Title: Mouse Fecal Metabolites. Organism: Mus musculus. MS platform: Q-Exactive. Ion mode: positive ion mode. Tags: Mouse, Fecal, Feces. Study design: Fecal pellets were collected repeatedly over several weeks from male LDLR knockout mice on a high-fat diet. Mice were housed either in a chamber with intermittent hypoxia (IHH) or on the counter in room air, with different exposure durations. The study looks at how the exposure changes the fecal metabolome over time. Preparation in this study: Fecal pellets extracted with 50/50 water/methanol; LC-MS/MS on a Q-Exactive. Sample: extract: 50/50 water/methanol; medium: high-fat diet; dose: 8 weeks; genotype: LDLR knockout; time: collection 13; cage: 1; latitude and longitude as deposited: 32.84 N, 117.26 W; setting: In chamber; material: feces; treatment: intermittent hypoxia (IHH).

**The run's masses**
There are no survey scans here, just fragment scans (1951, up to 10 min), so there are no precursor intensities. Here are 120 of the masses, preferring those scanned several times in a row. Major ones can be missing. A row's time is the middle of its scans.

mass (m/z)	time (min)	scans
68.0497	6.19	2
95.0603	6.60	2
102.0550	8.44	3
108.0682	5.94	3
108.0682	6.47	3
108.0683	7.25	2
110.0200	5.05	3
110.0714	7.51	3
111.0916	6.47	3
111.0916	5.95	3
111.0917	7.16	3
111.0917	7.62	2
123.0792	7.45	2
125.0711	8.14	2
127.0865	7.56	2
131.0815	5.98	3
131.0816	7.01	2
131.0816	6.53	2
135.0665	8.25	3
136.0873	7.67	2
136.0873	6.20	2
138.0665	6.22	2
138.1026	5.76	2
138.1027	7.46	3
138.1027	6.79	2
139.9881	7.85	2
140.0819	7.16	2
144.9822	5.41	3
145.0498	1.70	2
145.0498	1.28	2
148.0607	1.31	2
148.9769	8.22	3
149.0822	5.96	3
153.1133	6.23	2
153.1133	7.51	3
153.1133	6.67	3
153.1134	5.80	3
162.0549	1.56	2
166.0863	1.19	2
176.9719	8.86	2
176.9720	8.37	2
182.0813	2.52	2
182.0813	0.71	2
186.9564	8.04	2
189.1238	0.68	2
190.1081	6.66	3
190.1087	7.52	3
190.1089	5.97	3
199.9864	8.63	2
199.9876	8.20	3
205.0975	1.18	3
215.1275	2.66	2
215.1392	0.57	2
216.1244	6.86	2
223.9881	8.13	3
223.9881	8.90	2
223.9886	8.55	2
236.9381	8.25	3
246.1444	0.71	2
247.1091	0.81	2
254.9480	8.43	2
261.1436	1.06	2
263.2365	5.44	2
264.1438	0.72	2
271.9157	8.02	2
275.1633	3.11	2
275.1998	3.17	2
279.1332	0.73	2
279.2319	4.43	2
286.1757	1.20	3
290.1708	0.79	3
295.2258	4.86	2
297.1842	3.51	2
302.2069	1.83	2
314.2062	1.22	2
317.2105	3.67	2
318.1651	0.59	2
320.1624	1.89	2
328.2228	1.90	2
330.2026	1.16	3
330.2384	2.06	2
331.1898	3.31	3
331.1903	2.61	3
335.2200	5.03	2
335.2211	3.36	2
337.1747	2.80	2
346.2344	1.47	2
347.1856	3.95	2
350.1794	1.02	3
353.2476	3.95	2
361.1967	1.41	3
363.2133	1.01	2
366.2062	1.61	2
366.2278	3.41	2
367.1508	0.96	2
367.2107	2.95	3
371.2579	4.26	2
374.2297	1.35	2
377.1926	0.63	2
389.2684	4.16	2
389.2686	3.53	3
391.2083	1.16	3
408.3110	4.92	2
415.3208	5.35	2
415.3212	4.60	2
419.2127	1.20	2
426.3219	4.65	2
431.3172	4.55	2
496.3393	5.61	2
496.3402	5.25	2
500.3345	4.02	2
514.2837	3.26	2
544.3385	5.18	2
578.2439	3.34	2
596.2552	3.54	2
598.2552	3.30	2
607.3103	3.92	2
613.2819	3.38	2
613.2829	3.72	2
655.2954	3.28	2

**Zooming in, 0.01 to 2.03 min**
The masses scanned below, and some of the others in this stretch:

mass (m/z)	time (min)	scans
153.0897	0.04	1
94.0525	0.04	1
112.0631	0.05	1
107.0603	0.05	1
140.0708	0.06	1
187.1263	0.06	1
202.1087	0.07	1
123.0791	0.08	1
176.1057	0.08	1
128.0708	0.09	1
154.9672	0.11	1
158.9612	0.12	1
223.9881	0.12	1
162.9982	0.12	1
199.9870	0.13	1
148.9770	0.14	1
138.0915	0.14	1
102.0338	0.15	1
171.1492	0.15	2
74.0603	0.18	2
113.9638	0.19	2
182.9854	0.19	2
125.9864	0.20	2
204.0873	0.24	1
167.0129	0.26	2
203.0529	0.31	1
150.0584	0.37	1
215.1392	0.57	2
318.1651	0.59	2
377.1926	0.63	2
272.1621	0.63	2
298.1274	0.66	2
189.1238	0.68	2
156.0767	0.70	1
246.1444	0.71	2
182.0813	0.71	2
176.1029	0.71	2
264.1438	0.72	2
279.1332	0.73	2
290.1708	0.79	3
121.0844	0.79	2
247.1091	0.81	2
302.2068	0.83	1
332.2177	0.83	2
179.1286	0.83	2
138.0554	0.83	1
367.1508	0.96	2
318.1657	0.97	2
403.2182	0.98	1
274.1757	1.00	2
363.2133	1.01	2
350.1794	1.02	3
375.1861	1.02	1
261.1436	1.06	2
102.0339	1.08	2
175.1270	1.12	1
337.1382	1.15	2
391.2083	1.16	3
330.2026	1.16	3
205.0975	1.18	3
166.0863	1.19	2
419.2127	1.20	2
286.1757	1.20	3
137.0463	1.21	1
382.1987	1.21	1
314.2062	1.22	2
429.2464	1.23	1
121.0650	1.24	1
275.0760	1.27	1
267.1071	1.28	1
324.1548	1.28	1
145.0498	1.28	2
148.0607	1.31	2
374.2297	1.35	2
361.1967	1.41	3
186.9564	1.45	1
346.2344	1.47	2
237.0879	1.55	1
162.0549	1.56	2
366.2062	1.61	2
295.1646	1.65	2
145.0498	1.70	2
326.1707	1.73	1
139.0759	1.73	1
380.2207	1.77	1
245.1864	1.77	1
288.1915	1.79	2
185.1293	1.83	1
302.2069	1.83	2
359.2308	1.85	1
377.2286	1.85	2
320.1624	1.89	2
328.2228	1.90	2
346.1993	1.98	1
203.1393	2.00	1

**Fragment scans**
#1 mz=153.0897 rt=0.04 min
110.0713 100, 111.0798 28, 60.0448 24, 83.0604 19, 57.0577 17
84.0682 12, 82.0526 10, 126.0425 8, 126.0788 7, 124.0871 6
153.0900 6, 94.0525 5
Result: Tentative composition C9H13O2+.

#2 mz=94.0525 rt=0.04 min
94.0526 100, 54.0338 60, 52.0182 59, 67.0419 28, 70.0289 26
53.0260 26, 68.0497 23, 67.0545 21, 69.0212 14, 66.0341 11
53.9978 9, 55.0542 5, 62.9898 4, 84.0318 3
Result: Precursor loses HCN to 67.0419. Fragments with one fitting formula: 66.0341 C4H4N+, 54.0338 C3H4N+, 52.0182 C3H2N+. No formula scored well. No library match.

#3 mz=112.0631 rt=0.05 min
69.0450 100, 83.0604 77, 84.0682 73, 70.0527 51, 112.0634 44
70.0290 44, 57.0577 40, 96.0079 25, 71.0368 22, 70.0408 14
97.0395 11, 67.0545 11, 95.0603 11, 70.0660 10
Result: Precursor loses CO to 84.0682, C2H2O to 70.0527. Fragments with one fitting formula: 97.0395 C4H5N2O+, 95.0603 C5H7N2+, 83.0604 C4H7N2+, 70.0660 C4H8N+, 70.0290 C3H4NO+, 69.0450 C3H5N2+, 67.0545 C5H7+. No formula scored well. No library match.

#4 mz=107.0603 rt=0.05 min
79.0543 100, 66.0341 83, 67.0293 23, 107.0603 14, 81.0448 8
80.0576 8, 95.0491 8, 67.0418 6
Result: The ion is C6H7N2+. (p = 1.00).
Fragment ions: 107.0603 C6H7N2+ precursor; 81.0448 C4H5N2+; 67.0293 C3H3N2+; 66.0341 C4H4N+

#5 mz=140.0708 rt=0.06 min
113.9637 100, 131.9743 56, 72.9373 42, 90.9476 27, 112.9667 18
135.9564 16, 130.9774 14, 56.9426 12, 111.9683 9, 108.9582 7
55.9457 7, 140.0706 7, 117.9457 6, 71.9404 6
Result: Likely inorganic or metal-containing ion. (p = 0.80)

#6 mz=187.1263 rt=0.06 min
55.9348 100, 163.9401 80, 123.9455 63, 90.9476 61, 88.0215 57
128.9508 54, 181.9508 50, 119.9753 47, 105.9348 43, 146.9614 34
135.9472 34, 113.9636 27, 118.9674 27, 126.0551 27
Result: Likely inorganic or metal-containing ion. (p = 0.80)

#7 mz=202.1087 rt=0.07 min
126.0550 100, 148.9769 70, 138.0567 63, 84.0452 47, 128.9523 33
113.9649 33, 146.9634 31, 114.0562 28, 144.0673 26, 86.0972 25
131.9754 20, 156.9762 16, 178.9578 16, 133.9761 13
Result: Tentative composition C10H12N5+. This ion alone may not settle the call. Much of the strong signal is not assigned to this ion.

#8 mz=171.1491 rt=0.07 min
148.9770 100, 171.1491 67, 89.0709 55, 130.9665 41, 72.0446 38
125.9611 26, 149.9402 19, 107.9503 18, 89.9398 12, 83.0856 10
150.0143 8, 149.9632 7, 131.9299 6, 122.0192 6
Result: Tentative composition C9H19N2O+. Much of the strong signal is not assigned to this ion.

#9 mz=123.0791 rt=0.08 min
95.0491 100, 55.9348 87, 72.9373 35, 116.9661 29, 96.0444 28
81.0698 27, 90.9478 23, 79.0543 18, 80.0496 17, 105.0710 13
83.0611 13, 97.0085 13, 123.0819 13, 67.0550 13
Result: Precursor loses C2H4 to 95.0491, C2H2O to 81.0698. Fragments with one fitting formula: 83.0611 C4H7N2+, 81.0698 C6H9+, 80.0496 C5H6N+, 79.0543 C6H7+, 67.0550 C5H7+. No formula scored well. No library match.

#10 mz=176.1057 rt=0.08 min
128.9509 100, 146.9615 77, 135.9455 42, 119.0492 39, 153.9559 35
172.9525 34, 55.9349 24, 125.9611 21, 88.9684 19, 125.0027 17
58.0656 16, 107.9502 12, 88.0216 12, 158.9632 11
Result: Fragments with one fitting formula: 58.0656 C3H8N+. No formula scored well. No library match.

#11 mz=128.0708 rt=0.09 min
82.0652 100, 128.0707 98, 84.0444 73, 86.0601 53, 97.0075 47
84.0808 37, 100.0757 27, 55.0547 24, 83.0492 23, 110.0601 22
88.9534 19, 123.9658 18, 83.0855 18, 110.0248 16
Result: C6H10NO2+; most likely C6H9NO2 as [M+H]+. No structure assigned. (p = 0.81).
Fragment ions: 128.0707 C6H10NO2+ precursor; 110.0601 C6H8NO+; 100.0757 C5H10NO+; 86.0601 C4H8NO+; 84.0808 C5H10N+; 84.0444 C4H6NO+; 83.0492 C5H7O+; 82.0652 C5H8N+; 55.0547 C4H7+
Structure candidates for C6H11NO3 [M+H-H2O]+, most likely first: Allysine, NC(CCCC=O)C(=O)O: 0.10; 5-oxo-norleucine, CC(=O)CCC(N)C(=O)O: 0.05; not listed: 0.85

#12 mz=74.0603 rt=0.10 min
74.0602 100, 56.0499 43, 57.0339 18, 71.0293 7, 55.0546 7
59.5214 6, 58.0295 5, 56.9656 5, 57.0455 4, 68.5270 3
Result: C3H8NO+; most likely C3H7NO as [M+H]+. No structure assigned. (p = 0.92).
Fragment ions: 74.0602 C3H8NO+ precursor; 58.0295 C2H4NO+; 57.0339 C3H5O+; 56.0499 C3H6N+
Structure candidates for C3H7NO [M+H]+, most likely first: Aminoacetone, CC(=O)CN: 0.42; Acetone oxime, CC(C)=NO: 0.06; N-Methylacetamide, CNC(C)=O: 0.03; 3-Aminopropanal, NCCC=O: 0.03; not listed: 0.46

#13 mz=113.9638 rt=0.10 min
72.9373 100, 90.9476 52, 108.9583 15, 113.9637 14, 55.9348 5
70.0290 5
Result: Probably not a sample metabolite as such: iron adduct ion, FeC2H4NO+. (p = 0.97)

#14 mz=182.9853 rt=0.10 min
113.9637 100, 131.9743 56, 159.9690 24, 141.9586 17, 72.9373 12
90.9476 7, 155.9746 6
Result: Likely inorganic or metal-containing ion. (p = 0.80)

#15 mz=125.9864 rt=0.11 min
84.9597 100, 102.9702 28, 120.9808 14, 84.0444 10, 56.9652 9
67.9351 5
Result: Probably not a sample metabolite as such: calcium adduct ion, CaC3H4NO2+. (p = 0.65)

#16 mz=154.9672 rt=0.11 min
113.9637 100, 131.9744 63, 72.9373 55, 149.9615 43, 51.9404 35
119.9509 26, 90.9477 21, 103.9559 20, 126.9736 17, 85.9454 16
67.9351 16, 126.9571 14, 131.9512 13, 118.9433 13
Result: Likely inorganic or metal-containing ion. (p = 0.80)

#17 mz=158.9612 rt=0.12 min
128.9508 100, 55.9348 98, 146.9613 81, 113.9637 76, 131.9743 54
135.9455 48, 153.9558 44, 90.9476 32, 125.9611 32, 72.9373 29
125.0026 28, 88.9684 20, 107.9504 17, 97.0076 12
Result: Likely inorganic or metal-containing ion. (p = 0.80)

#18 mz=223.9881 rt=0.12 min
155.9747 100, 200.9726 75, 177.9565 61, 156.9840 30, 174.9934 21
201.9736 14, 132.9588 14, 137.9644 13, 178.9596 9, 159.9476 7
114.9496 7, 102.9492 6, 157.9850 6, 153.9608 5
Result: Likely inorganic or metal-containing ion. (p = 0.80)

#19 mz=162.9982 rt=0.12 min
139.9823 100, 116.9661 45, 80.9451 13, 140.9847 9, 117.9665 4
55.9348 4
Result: Likely inorganic or metal-containing ion. (p = 0.80)

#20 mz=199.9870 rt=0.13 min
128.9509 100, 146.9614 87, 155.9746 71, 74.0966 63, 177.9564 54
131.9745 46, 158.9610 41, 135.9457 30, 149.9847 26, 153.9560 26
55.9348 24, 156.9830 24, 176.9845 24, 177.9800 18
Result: Likely inorganic or metal-containing ion. (p = 0.80)

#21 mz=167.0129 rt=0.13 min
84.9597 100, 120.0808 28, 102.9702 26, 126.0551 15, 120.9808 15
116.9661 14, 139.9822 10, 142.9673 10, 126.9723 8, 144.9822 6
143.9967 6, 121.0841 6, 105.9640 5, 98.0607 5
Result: Probably not a sample metabolite as such: calcium adduct ion, CaC5H7N2O2+. (p = 0.86)

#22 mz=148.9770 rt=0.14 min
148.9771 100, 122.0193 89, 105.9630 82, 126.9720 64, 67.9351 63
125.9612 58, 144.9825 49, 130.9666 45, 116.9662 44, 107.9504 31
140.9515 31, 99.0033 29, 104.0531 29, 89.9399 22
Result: Likely inorganic or metal-containing ion. (p = 0.80)

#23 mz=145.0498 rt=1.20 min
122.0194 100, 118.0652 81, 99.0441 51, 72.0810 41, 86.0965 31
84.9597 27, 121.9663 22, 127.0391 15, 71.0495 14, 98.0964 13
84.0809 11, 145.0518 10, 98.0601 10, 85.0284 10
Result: Precursor loses H2O to 127.0391, CH2O2 to 99.0441, C2H2O3 to 71.0495. Fragments with one fitting formula: 85.0284 C4H5O2+. No formula scored well. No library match.

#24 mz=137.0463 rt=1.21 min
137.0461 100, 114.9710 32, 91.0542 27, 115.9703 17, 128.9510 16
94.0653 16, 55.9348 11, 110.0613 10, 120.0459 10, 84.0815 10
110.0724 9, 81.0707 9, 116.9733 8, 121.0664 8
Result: Tentative composition C5H5N4O+. A better scan would help confirm this. Much of the strong signal is not assigned to this ion.

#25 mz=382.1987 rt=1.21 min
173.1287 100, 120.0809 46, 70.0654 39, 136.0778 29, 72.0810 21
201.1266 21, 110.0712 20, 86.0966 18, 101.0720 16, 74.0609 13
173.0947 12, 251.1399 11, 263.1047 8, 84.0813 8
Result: [M+H]+ of C18H27N3O6; a weak lead is Leu-Tyr-Ser, CC(C)CC(N)C(=O)NC(Cc1ccc(O)cc1)C(=O)NC(CO)C(=O)O or something close to it. A better scan would help confirm this. (p = 0.51).
Fragment ions: 251.1399 C13H19N2O3+; 201.1266 C14H17O+; 173.1287 C8H17N2O2+; 173.0947 C10H11N3+•; 120.0809 C8H10N+; 110.0712 C5H8N3+; 101.0720 C4H9N2O+; 86.0966 C5H12N+; 84.0813 C5H10N+; 74.0609 C3H8NO+; 72.0810 C4H10N+; 70.0654 C4H8N+

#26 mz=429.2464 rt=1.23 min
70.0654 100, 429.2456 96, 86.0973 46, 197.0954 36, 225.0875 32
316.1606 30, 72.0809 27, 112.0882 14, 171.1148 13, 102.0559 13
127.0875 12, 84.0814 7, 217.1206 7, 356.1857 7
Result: Tentative composition C18H33N6O6+. A better scan would help confirm this. (p = 0.67).
Fragment ions: 429.2456 C18H33N6O6+ precursor; 316.1606 C12H22N5O5+; 217.1206 C10H13N6+; 197.0954 C14H13O+; 127.0875 C6H11N2O+; 102.0559 C4H8NO2+; 86.0973 C5H12N+; 84.0814 C5H10N+; 72.0809 C4H10N+; 70.0654 C4H8N+

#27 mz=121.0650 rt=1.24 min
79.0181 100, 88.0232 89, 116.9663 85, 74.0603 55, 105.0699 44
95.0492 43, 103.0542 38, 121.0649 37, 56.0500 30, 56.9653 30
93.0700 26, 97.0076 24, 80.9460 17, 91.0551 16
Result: The ion is C8H9O+.

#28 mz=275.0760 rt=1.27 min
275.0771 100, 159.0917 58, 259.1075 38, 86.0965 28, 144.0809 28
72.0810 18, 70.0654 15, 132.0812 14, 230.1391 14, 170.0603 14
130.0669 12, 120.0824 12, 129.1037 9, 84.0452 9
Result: Fragments with one fitting formula: 84.0452 C4H6NO+, 72.0810 C4H10N+, 70.0654 C4H8N+. Commonly read as 84.0452 (glutamate or glutamine fragment), 70.0654 (proline immonium), though other structures fit. No formula scored well. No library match.

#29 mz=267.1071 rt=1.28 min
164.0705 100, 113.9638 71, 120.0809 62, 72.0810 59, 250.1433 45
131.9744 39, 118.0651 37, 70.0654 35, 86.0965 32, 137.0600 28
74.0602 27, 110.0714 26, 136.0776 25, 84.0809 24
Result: Tentative composition C11H15N4O4+. This spectrum alone may not be enough to confirm it. (p = 0.55).
Fragment ions: 164.0705 C9H10NO2+; 137.0600 C8H9O2+; 120.0809 C8H10N+; 118.0651 C8H8N+; 110.0714 C5H8N3+; 86.0965 C5H12N+; 84.0809 C5H10N+; 74.0602 C3H8NO+; 72.0810 C4H10N+; 70.0654 C4H8N+
Structure candidates, most likely first: O=C1CCC(C(=O)NC(Cc2cnc[nH]2)C(=O)O)N1 as [M+H]+: 0.09; gamma-Glu-His, NC(CCC(=O)NC(Cc1cnc[nH]1)C(=O)O)C(=O)O as [M+H-H2O]+: 0.04; not listed: 0.87

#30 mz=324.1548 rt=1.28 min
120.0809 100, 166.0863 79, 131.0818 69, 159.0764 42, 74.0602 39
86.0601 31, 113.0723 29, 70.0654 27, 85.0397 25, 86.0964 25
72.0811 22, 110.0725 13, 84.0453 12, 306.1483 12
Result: [M+H]+ of C15H21N3O5; a weak lead is Gly-Thr-Phe, CC(O)C(NC(=O)CN)C(=O)NC(Cc1ccccc1)C(=O)O or something close to it. (p = 0.62).
Fragment ions: 166.0863 C9H12NO2+; 159.0764 C6H11N2O3+; 131.0818 C5H11N2O2+; 120.0809 C8H10N+; 86.0964 C5H12N+; 86.0601 C4H8NO+; 85.0397 C3H5N2O+; 84.0453 C4H6NO+; 74.0602 C3H8NO+; 72.0811 C4H10N+; 70.0654 C4H8N+

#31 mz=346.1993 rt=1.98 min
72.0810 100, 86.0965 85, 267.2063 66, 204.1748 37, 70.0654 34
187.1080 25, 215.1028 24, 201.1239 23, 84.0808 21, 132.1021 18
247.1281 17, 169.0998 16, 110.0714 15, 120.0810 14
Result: Tentative composition C15H28N3O6+. A better scan would help confirm this. (p = 0.57).
Fragment ions: 247.1281 C10H19N2O5+; 215.1028 C9H15N2O4+; 204.1748 C14H22N+; 201.1239 C9H17N2O3+; 187.1080 C8H15N2O3+; 132.1021 C6H14NO2+; 120.0810 C8H10N+; 110.0714 C5H8N3+; 86.0965 C5H12N+; 84.0808 C5H10N+; 72.0810 C4H10N+; 70.0654 C4H8N+
Structure candidates for C15H27N3O6 [M+H]+, most likely first: Leu-Asp-Val, CC(C)CC(N)C(=O)NC(CC(=O)O)C(=O)NC(C(=O)O)C(C)C: 0.08; Val-Asp-Ile, CCC(C)C(NC(=O)C(CC(=O)O)NC(=O)C(N)C(C)C)C(=O)O: 0.06; Val-Asp-Leu, CC(C)CC(NC(=O)C(CC(=O)O)NC(=O)C(N)C(C)C)C(=O)O: 0.04; Ile-Asp-Val, CCC(C)C(N)C(=O)NC(CC(=O)O)C(=O)NC(C(=O)O)C(C)C: 0.03; not listed: 0.79

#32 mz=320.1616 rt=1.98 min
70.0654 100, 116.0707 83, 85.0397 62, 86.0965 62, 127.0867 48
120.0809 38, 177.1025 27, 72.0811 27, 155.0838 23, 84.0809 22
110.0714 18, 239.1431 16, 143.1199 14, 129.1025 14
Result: Tentative composition C13H26N3O4S+. (p = 0.63).
Fragment ions: 239.1431 C9H23N2O3S+; 177.1025 C10H13N2O+; 129.1025 C6H13N2O+; 127.0867 C6H11N2O+; 120.0809 C8H10N+; 116.0707 C5H10NO2+; 110.0714 C5H8N3+; 86.0965 C5H12N+; 85.0397 C3H5N2O+; 84.0809 C5H10N+; 72.0811 C4H10N+; 70.0654 C4H8N+

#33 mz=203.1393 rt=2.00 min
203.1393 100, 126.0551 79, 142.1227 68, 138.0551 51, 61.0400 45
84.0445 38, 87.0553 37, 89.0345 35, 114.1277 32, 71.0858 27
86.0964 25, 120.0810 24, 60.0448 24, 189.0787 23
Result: C9H19N2O3+; most likely C9H18N2O3 as [M+H]+. No structure assigned. (p = 0.81).
Fragment ions: 203.1393 C9H19N2O3+ precursor; 142.1227 C8H16NO+; 126.0551 C6H8NO2+; 120.0810 C8H10N+; 114.1277 C7H16N+; 89.0345 C2H5N2O2+; 87.0553 C3H7N2O+; 86.0964 C5H12N+; 84.0445 C4H6NO+; 71.0858 C5H11+; 60.0448 C2H6NO+

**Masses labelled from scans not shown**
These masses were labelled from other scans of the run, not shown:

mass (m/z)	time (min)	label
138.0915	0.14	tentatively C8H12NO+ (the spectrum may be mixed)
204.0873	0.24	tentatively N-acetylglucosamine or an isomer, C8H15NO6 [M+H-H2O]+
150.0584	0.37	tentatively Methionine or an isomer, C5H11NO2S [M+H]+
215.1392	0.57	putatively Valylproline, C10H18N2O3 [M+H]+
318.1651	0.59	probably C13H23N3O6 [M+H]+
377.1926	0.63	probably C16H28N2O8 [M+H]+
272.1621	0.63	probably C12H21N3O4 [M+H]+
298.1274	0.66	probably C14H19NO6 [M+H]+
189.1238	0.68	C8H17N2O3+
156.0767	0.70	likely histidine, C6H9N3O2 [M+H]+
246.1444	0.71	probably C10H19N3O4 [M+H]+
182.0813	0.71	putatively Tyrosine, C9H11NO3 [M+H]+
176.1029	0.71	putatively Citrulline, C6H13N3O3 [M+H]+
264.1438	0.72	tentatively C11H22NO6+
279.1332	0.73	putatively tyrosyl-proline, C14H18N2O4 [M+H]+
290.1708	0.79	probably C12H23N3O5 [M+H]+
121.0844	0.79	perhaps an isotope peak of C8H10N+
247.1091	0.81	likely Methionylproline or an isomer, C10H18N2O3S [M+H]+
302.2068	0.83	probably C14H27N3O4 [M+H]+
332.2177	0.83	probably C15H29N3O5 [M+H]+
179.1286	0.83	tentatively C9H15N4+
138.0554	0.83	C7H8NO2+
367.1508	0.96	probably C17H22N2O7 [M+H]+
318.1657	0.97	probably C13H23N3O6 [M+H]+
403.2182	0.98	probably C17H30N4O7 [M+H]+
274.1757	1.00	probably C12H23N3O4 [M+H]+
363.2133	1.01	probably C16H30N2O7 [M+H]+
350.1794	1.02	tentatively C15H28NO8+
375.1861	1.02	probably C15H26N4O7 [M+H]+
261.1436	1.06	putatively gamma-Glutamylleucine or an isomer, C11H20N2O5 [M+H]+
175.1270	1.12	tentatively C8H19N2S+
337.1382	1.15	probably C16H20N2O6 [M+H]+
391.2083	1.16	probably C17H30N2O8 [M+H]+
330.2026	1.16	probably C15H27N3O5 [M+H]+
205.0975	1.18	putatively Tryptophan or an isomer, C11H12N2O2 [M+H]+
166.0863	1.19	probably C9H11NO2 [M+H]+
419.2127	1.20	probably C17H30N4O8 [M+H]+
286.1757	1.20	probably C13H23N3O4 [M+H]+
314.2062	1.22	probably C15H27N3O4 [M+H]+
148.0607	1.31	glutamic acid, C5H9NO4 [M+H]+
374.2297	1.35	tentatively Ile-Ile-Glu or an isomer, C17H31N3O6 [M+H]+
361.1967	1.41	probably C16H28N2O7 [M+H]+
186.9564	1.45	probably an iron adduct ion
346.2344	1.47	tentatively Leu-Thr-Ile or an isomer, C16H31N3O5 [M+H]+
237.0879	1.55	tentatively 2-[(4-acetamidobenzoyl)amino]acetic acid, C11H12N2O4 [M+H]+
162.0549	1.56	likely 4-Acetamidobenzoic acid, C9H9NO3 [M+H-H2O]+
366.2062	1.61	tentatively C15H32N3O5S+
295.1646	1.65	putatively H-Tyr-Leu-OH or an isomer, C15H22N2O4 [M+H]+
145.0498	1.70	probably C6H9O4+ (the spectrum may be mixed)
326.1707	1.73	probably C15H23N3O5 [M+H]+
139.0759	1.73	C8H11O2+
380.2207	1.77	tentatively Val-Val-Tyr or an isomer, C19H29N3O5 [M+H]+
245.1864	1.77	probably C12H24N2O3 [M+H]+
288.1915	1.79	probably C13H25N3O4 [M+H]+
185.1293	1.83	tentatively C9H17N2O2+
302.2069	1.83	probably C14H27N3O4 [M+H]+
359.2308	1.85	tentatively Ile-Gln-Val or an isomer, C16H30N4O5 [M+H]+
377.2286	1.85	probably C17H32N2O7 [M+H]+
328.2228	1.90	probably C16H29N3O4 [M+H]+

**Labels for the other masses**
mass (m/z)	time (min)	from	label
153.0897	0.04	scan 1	tentatively C9H13O2+
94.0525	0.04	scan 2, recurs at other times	unlabelled (perhaps background, or a peak's tail)
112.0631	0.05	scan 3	unlabelled
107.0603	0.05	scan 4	C6H7N2+
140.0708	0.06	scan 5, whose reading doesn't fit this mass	unlabelled
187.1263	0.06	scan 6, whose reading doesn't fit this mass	unlabelled
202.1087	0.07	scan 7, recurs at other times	tentatively C10H12N5+ (the spectrum may be mixed) (perhaps background, or a peak's tail)
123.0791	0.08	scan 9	unlabelled
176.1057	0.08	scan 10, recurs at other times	unlabelled (perhaps background, or a peak's tail)
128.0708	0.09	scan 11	probably C6H9NO2 [M+H]+
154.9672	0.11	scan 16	probably an inorganic or metal-containing ion
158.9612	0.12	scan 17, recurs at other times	probably an inorganic or metal-containing ion (perhaps background, or a peak's tail)
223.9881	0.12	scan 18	probably an inorganic or metal-containing ion
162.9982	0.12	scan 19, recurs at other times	probably an inorganic or metal-containing ion (perhaps background, or a peak's tail)
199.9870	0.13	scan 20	probably an inorganic or metal-containing ion
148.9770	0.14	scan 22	probably an inorganic or metal-containing ion
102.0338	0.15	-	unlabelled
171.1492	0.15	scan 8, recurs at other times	tentatively C9H19N2O+ (the spectrum may be mixed) (perhaps background, or a peak's tail)
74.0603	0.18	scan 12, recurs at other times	probably C3H7NO [M+H]+ (perhaps background, or a peak's tail)
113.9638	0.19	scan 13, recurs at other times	probably an iron adduct ion (perhaps background, or a peak's tail)
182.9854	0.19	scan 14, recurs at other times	probably an inorganic or metal-containing ion (perhaps background, or a peak's tail)
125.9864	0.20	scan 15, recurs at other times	probably a calcium adduct ion (perhaps background, or a peak's tail)
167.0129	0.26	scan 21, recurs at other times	probably a calcium adduct ion (perhaps background, or a peak's tail)
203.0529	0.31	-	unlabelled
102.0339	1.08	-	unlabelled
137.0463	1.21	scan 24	tentatively C5H5N4O+ (the spectrum may be mixed)
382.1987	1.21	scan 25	tentatively Leu-Tyr-Ser or an isomer, C18H27N3O6 [M+H]+
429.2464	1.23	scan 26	tentatively C18H33N6O6+
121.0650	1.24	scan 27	probably C8H9O+
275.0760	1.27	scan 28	unlabelled
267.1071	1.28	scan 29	tentatively C11H15N4O4+
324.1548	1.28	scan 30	tentatively Gly-Thr-Phe or an isomer, C15H21N3O5 [M+H]+
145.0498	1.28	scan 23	unlabelled
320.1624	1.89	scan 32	tentatively C13H26N3O4S+
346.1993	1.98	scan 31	tentatively C15H28N3O6+
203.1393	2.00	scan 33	probably C9H18N2O3 [M+H]+